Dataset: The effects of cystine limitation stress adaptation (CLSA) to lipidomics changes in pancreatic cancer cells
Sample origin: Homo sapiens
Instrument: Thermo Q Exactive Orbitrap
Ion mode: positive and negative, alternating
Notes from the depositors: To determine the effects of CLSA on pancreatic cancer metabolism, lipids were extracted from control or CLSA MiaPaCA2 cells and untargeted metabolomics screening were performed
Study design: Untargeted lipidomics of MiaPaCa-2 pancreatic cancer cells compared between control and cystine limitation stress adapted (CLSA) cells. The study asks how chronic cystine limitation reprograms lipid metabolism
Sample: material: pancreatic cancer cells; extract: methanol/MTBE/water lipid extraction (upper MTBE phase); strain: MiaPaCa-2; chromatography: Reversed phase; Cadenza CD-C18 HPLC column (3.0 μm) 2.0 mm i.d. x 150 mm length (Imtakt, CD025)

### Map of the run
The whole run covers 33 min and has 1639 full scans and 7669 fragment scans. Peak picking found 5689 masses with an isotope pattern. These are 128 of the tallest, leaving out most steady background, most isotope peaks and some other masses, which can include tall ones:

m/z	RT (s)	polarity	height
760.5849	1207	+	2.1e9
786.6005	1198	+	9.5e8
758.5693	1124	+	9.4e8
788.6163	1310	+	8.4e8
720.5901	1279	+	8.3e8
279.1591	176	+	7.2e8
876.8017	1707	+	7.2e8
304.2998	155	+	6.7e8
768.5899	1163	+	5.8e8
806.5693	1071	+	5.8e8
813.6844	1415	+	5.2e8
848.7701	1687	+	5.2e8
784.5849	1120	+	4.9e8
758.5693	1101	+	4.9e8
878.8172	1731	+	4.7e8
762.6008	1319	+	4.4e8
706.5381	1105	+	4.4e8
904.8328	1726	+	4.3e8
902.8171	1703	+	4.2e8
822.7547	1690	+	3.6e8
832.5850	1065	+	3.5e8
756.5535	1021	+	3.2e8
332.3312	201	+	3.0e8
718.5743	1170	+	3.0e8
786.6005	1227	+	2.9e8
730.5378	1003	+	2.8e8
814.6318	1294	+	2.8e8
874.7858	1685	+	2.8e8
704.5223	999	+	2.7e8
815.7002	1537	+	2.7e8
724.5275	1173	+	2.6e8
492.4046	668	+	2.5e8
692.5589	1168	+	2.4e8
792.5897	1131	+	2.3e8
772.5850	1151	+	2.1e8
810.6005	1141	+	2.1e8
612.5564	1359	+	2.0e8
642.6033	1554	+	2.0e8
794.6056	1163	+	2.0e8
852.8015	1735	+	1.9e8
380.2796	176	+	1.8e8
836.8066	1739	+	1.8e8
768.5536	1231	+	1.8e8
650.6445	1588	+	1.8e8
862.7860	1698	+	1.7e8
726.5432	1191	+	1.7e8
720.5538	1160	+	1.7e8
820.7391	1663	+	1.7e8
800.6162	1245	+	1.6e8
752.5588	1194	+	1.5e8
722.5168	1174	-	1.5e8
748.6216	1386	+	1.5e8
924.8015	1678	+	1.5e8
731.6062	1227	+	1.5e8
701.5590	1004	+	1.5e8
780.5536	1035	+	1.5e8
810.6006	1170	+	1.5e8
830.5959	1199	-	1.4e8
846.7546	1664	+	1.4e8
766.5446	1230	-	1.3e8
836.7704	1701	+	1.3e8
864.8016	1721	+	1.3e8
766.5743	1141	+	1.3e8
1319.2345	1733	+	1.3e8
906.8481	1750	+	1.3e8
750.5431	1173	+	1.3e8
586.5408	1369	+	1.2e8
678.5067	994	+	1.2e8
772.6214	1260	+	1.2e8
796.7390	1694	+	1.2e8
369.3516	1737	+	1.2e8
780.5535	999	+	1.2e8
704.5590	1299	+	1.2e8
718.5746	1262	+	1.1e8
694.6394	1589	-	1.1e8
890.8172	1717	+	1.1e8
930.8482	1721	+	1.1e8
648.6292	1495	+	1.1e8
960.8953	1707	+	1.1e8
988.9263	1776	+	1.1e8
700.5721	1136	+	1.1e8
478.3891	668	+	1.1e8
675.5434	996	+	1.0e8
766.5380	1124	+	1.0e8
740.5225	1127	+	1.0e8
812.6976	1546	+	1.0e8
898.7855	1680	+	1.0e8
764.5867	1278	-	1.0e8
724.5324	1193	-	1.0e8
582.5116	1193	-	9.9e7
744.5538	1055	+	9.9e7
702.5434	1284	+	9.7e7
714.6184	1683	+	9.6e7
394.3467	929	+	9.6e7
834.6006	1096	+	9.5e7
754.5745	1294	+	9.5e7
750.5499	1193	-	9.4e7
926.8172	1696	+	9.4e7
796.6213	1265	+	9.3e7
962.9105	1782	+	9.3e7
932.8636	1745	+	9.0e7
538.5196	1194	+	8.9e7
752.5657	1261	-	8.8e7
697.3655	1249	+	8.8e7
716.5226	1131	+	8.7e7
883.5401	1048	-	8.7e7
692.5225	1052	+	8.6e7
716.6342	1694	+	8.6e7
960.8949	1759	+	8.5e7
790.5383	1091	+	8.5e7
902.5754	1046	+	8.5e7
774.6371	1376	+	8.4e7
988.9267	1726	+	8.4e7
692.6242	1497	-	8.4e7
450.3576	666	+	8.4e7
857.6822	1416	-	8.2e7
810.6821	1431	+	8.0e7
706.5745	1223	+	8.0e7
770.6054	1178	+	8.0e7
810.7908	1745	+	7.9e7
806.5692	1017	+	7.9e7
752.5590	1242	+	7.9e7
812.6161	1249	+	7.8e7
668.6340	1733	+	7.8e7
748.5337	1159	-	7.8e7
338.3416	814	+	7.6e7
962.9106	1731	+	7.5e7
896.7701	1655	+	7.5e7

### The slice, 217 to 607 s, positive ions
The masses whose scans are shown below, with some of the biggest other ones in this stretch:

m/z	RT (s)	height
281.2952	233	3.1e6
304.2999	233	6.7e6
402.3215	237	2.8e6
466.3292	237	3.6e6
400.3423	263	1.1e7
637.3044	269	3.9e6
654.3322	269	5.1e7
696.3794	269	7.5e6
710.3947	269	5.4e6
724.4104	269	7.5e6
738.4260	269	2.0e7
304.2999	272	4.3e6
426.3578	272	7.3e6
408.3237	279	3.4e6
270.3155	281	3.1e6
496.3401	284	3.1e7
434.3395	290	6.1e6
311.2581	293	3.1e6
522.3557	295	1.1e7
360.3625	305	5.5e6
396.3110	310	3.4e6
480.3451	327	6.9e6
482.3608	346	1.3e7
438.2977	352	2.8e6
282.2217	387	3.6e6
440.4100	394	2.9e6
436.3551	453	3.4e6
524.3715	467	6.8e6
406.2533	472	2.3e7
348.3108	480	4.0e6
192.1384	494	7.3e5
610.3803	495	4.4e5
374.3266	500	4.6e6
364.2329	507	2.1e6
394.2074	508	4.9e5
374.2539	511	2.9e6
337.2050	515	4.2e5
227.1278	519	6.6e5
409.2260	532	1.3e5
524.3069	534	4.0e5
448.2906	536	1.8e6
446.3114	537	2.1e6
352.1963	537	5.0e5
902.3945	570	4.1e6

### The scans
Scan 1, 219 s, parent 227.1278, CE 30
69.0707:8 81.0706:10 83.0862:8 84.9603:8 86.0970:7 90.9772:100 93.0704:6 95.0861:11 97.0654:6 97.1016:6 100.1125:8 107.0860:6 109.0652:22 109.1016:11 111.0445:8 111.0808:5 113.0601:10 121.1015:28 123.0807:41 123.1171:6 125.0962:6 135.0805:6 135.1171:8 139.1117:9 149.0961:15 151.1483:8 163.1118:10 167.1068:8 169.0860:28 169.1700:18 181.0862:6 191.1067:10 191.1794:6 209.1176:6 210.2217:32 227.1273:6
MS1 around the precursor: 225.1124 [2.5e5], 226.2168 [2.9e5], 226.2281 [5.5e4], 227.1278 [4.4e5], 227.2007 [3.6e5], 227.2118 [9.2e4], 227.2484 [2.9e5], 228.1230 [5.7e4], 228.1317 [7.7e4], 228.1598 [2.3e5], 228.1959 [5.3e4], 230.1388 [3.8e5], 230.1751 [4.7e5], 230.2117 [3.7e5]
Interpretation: Ion C12H19O4+, likely [M+H]+ of C12H18O4; structure open. Confidence 0.93. The spectrum may be mixed.
Fragment ions:
m/z 227.1273 precursor
m/z 209.1176 C12H17O3+ loss of H2O
m/z 191.1067 C12H15O2+ loss of 2 H2O
m/z 181.0862 C10H13O3+ loss of C2H6O
m/z 169.0860 C9H13O3+ loss of C3H6O
m/z 167.1068 C10H15O2+ loss of C2H4O2
m/z 163.1118 C11H15O+ loss of CH2O2 + H2O
m/z 149.0961 C10H13O+ loss of C2H6O3
m/z 139.1117 C9H15O+ loss of C3H4O3
m/z 135.1171 C10H15+ loss of C2H4O4
m/z 135.0805 C9H11O+ loss of C3H8O3
m/z 125.0962 C8H13O+
m/z 123.1171 C9H15+
m/z 123.0807 C8H11O+
m/z 121.1015 C9H13+
m/z 113.0601 C6H9O2+
m/z 111.0808 C7H11O+
m/z 111.0445 C6H7O2+
m/z 109.1016 C8H13+
m/z 109.0652 C7H9O+
m/z 107.0860 C8H11+
m/z 97.1016 C7H13+
m/z 97.0654 C6H9O+
m/z 95.0861 C7H11+
m/z 93.0704 C7H9+
m/z 83.0862 C6H11+
m/z 81.0706 C6H9+
m/z 69.0707 C5H9+

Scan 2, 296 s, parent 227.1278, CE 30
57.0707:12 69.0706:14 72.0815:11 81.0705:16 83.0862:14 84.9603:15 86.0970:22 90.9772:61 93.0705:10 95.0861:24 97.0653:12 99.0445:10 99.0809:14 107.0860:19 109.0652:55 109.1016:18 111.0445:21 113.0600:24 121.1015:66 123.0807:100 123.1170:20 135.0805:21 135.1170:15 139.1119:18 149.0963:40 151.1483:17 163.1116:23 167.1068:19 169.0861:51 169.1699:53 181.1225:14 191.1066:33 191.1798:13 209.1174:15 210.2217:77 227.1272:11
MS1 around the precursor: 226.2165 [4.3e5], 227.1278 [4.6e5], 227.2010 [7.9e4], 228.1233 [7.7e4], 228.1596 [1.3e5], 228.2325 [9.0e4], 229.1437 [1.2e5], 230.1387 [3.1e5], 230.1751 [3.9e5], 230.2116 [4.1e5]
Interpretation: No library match. Formula: undetermined. Losses from the precursor: 2 H2O to 191.1066, C2H4O2 to 167.1068, CH2O2 + H2O to 163.1116, C5H8O4 to 95.0861. By mass alone: 151.1483 C11H19+, 149.0963 C10H13O+, 139.1119 C9H15O+, 135.1170 C10H15+, 123.1170 C9H15+, 123.0807 C8H11O+, 121.1015 C9H13+, 113.0600 C6H9O2+, 111.0445 C6H7O2+, 109.1016 C8H13+, 109.0652 C7H9O+, 107.0860 C8H11+, 99.0809 C6H11O+, 99.0445 C5H7O2+, 97.0653 C6H9O+, 95.0861 C7H11+, 93.0705 C7H9+, 86.0970 C5H12N+, 83.0862 C6H11+, 81.0705 C6H9+, 72.0815 C4H10N+, 69.0706 C5H9+, 57.0707 C4H9+. Possible markers: 86.0970 (leucine or isoleucine immonium).

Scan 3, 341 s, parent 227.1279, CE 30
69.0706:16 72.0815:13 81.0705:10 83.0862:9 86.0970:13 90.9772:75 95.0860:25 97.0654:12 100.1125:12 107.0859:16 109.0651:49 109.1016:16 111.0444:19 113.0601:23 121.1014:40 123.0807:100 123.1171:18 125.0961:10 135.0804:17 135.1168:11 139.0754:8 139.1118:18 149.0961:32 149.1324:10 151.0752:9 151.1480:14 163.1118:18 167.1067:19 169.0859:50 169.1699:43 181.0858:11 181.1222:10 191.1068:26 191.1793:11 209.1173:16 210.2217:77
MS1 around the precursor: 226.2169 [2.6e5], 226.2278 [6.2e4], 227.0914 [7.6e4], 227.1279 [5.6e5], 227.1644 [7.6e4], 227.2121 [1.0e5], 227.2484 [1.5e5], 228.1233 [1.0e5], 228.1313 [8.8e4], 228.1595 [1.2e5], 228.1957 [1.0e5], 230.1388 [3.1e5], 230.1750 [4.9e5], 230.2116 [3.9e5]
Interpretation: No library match. Formula: undetermined. Losses from the precursor: 2 H2O to 191.1068, C2H4O2 to 167.1067, CH2O2 + H2O to 163.1118, C5H8O4 to 95.0860. By mass alone: 151.1480 C11H19+, 149.1324 C11H17+, 139.1118 C9H15O+, 135.1168 C10H15+, 125.0961 C8H13O+, 123.1171 C9H15+, 123.0807 C8H11O+, 121.1014 C9H13+, 113.0601 C6H9O2+, 111.0444 C6H7O2+, 109.1016 C8H13+, 109.0651 C7H9O+, 107.0859 C8H11+, 97.0654 C6H9O+, 95.0860 C7H11+, 86.0970 C5H12N+, 83.0862 C6H11+, 81.0705 C6H9+, 72.0815 C4H10N+, 69.0706 C5H9+.

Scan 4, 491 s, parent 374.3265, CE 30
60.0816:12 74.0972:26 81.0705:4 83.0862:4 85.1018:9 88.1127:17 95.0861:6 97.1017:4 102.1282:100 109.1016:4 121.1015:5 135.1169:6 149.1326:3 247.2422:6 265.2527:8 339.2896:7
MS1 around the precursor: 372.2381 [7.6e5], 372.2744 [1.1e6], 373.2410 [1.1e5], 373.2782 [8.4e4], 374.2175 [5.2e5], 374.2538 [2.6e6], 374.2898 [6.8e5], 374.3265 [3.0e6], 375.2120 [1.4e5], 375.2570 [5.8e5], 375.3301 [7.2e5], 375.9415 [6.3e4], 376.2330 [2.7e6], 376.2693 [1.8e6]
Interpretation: Ion formula C21H44NO4+; adduct and structure open. Confidence 1.00.
Fragment ions:
m/z 339.2896 C21H39O3+ loss of H2O + NH3
m/z 265.2527 C18H33O+
m/z 247.2422 C18H31+
m/z 135.1169 C10H15+
m/z 121.1015 C9H13+
m/z 95.0861 C7H11+
m/z 85.1018 C6H13+
m/z 83.0862 C6H11+

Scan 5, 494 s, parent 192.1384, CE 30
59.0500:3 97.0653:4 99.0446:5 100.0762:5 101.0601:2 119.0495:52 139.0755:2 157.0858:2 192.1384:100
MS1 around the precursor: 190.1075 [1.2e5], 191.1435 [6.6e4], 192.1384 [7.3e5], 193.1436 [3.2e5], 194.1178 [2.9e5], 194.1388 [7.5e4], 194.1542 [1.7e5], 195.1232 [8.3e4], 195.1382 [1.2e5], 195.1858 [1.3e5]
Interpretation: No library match. Formula: undetermined. By mass alone: 100.0762 C5H10NO+, 97.0653 C6H9O+.

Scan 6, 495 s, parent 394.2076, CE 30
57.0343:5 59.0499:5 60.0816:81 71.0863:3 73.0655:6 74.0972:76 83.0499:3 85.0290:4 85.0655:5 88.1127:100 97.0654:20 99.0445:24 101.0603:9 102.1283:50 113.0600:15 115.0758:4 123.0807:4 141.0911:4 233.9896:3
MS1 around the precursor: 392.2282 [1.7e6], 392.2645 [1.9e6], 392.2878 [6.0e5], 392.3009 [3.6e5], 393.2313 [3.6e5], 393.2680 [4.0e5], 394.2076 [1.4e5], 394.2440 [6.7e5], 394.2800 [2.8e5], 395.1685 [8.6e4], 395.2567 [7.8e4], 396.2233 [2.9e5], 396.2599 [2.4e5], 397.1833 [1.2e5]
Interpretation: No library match. Tentative formulas, best first: C17H32NO9+ 0.80. Under C17H32NO9+: assigned product ions: 141.0911 C8H13O2+, 123.0807 C8H11O+, 115.0758 C6H11O2+, 113.0600 C6H9O2+, 101.0603 C5H9O2+, 99.0445 C5H7O2+, 97.0654 C6H9O+, 85.0655 C5H9O+, 73.0655 C4H9O+, 59.0499 C3H7O+, 57.0343 C3H5O+. The spectrum may be mixed.

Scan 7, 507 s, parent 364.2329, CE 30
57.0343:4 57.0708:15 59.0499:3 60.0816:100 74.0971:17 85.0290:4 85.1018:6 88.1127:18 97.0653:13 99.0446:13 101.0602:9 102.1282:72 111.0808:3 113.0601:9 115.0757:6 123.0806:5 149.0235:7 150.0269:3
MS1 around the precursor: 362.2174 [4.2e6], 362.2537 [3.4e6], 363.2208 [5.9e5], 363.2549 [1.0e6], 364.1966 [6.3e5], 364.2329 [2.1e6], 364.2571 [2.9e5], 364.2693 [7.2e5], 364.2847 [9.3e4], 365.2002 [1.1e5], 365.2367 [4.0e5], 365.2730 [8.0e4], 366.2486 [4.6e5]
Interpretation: Ion formula C17H34NO7+; adduct and structure open. Confidence 0.92.
Fragment ions:
m/z 149.0235 C8H5O3+
m/z 123.0806 C8H11O+
m/z 115.0757 C6H11O2+
m/z 113.0601 C6H9O2+
m/z 101.0602 C5H9O2+
m/z 99.0446 C5H7O2+
m/z 97.0653 C6H9O+
m/z 85.1018 C6H13+
m/z 57.0708 C4H9+

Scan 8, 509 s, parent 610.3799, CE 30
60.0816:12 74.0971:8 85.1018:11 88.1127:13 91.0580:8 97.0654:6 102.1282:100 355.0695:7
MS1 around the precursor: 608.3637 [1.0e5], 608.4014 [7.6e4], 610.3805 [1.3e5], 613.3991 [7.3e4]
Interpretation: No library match. Tentative formulas, best first: C33H56NO7S+ 0.09. By mass alone: 102.1282 C6H16N+, 97.0654 C6H9O+, 88.1127 C5H14N+, 85.1018 C6H13+, 74.0971 C4H12N+, 60.0816 C3H10N+.

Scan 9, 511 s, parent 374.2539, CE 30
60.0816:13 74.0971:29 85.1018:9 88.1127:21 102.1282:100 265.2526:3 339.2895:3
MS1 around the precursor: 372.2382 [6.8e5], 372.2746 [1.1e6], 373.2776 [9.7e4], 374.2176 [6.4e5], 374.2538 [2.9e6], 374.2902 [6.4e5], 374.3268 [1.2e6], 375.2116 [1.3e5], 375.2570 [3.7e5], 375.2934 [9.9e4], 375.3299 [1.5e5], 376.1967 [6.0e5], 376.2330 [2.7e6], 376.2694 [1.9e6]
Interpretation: Best ion formula, uncertain: C19H36NO6+. Confidence 0.62.
Fragment ions:
m/z 102.1282 C6H16N+
m/z 88.1127 C5H14N+
m/z 85.1018 C6H13+
m/z 74.0971 C4H12N+
m/z 60.0816 C3H10N+

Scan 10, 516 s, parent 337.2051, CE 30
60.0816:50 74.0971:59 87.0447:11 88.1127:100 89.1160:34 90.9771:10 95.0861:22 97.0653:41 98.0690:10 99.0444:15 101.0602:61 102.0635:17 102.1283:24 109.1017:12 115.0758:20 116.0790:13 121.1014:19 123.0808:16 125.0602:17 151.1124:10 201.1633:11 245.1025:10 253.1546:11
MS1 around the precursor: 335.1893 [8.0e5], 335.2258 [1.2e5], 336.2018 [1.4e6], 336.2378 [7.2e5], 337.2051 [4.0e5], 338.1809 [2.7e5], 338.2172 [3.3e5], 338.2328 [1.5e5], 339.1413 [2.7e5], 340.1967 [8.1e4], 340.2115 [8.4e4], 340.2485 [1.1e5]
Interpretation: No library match. Formula: undetermined. By mass alone: 151.1124 C10H15O+, 125.0602 C7H9O2+, 123.0808 C8H11O+, 121.1014 C9H13+, 115.0758 C6H11O2+, 109.1017 C8H13+, 102.1283 C6H16N+, 101.0602 C5H9O2+, 99.0444 C5H7O2+, 97.0653 C6H9O+, 95.0861 C7H11+, 88.1127 C5H14N+, 87.0447 C4H7O2+, 74.0971 C4H12N+, 60.0816 C3H10N+.

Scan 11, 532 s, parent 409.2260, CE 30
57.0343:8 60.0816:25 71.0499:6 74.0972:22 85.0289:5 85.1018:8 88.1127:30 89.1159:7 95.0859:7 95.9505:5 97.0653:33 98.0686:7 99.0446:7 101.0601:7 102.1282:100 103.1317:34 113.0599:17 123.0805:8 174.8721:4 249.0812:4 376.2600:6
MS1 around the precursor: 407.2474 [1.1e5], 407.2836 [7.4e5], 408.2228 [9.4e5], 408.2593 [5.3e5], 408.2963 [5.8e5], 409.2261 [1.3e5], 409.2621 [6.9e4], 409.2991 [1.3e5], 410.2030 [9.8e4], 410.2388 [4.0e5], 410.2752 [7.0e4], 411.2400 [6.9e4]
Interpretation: Best ion formula, uncertain: C18H34NO9+. The selected precursor is its M+1 isotope peak. Confidence 0.66. The spectrum may be mixed.

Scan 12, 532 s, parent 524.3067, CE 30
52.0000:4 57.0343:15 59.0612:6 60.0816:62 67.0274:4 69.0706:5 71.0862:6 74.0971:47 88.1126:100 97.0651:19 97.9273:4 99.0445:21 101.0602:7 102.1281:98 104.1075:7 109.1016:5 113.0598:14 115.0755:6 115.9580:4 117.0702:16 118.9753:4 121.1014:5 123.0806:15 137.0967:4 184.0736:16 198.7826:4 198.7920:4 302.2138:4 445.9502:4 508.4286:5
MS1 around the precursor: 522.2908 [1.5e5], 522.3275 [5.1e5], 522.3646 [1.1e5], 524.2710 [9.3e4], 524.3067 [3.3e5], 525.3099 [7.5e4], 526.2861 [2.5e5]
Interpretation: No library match. Tentative formulas, best first: C24H46NO11+ 0.88. Under C24H46NO11+: peaks explained: 137.0967 C9H13O+, 123.0806 C8H11O+, 121.1014 C9H13+, 117.0702 C9H9+, 115.0755 C6H11O2+, 113.0598 C6H9O2+, 109.1016 C8H13+, 101.0602 C5H9O2+, 99.0445 C5H7O2+, 97.0651 C6H9O+, 71.0862 C5H11+, 69.0706 C5H9+, 57.0343 C3H5O+.

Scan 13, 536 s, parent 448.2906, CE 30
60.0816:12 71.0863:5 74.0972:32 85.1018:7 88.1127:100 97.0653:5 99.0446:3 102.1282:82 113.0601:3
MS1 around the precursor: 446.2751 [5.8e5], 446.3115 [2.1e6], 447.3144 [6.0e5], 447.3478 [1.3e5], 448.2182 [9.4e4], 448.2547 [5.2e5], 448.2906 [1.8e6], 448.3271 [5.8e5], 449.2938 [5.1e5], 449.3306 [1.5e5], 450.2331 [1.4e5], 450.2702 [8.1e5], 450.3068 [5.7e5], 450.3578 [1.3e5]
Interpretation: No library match. Tentative formulas, best first: C22H42NO8+ 0.87. Under C22H42NO8+: fragments: 97.0653 C6H9O+, 85.1018 C6H13+, 71.0863 C5H11+.

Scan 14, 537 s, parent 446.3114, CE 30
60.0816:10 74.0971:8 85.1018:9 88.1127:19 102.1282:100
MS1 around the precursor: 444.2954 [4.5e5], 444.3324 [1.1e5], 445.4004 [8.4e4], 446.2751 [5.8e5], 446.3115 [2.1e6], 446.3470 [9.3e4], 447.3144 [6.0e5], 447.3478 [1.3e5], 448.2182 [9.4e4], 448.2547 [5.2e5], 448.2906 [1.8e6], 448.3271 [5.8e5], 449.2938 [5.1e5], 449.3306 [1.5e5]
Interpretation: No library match. Tentative formulas, best first: C23H44NO7+ 0.89. Under C23H44NO7+: assigned ions: 102.1282 C6H16N+, 88.1127 C5H14N+, 85.1018 C6H13+, 74.0971 C4H12N+, 60.0816 C3H10N+.

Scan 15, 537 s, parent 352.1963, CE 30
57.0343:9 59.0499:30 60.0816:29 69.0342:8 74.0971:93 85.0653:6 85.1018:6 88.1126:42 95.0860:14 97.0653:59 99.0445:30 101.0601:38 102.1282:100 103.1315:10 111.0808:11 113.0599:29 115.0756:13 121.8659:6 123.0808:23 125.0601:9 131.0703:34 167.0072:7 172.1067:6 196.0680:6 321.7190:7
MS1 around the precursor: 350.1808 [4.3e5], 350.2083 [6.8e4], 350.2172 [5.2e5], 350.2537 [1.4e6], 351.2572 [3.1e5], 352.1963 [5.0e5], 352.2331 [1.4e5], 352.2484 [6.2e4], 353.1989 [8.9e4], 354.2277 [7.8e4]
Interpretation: Best ion formula, uncertain: C15H30NO8+. Confidence 0.78.
Fragment ions:
m/z 131.0703 C6H11O3+
m/z 125.0601 C7H9O2+
m/z 123.0808 C8H11O+
m/z 115.0756 C6H11O2+
m/z 113.0599 C6H9O2+
m/z 111.0808 C7H11O+
m/z 101.0601 C5H9O2+
m/z 99.0445 C5H7O2+
m/z 97.0653 C6H9O+
m/z 95.0860 C7H11+
m/z 85.1018 C6H13+
m/z 85.0653 C5H9O+
m/z 69.0342 C4H5O+
m/z 59.0499 C3H7O+
m/z 57.0343 C3H5O+

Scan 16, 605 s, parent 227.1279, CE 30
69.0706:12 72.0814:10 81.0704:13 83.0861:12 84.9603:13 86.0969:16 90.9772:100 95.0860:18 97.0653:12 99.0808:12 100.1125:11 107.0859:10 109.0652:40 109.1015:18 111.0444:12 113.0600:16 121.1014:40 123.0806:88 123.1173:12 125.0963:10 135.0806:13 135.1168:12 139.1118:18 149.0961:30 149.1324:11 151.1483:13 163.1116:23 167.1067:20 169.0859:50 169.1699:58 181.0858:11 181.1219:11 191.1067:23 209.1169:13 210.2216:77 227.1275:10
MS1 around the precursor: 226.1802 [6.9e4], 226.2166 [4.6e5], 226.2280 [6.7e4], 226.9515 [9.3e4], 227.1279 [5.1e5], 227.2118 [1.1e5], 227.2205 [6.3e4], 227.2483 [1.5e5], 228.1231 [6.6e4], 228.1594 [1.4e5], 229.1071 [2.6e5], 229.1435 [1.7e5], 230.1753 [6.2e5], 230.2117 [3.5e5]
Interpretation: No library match. Formula: undetermined. Losses from the precursor: 2 H2O to 191.1067, C2H4O2 to 167.1067, CH2O2 + H2O to 163.1116, C5H8O4 to 95.0860. By mass alone: 151.1483 C11H19+, 149.1324 C11H17+, 149.0961 C10H13O+, 135.1168 C10H15+, 135.0806 C9H11O+, 125.0963 C8H13O+, 123.1173 C9H15+, 123.0806 C8H11O+, 121.1014 C9H13+, 113.0600 C6H9O2+, 111.0444 C6H7O2+, 109.1015 C8H13+, 109.0652 C7H9O+, 107.0859 C8H11+, 99.0808 C6H11O+, 97.0653 C6H9O+, 95.0860 C7H11+, 86.0969 C5H12N+, 83.0861 C6H11+, 81.0704 C6H9+, 72.0814 C4H10N+, 69.0706 C5H9+. Possible markers: 86.0969 (leucine or isoleucine immonium).

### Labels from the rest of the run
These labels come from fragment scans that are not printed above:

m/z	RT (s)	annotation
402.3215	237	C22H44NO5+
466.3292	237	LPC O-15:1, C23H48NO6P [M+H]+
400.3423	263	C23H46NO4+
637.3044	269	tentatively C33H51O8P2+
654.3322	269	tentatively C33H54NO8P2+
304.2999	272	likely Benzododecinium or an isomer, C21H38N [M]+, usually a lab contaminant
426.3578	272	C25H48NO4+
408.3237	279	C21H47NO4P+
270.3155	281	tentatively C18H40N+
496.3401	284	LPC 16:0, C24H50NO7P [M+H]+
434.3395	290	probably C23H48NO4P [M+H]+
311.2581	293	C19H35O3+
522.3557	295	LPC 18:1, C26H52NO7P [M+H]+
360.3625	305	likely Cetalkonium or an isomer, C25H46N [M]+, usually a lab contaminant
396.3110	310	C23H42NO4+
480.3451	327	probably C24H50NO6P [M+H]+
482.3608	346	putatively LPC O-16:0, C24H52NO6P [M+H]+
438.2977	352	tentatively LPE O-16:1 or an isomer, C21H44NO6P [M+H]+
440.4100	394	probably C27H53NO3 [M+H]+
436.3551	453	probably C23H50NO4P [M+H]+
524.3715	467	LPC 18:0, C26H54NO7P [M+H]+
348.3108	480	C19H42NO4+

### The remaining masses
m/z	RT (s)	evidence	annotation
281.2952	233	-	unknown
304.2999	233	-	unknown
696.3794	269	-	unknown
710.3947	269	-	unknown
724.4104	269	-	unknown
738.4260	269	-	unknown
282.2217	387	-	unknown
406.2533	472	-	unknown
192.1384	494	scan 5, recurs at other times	unknown (perhaps background, or a peak's tail)
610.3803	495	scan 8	unknown
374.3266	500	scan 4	C21H44NO4+
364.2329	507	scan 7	C17H34NO7+
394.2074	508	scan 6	unknown
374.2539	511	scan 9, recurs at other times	tentatively C19H36NO6+ (perhaps background, or a peak's tail)
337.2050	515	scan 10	unknown
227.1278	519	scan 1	probably C12H18O4 [M+H]+ (the spectrum may be mixed)
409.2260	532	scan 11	perhaps an isotope peak of C18H34NO9+
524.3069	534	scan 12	unknown
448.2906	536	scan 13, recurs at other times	unknown (perhaps background, or a peak's tail)
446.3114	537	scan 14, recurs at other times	unknown (perhaps background, or a peak's tail)
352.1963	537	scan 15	tentatively C15H30NO8+
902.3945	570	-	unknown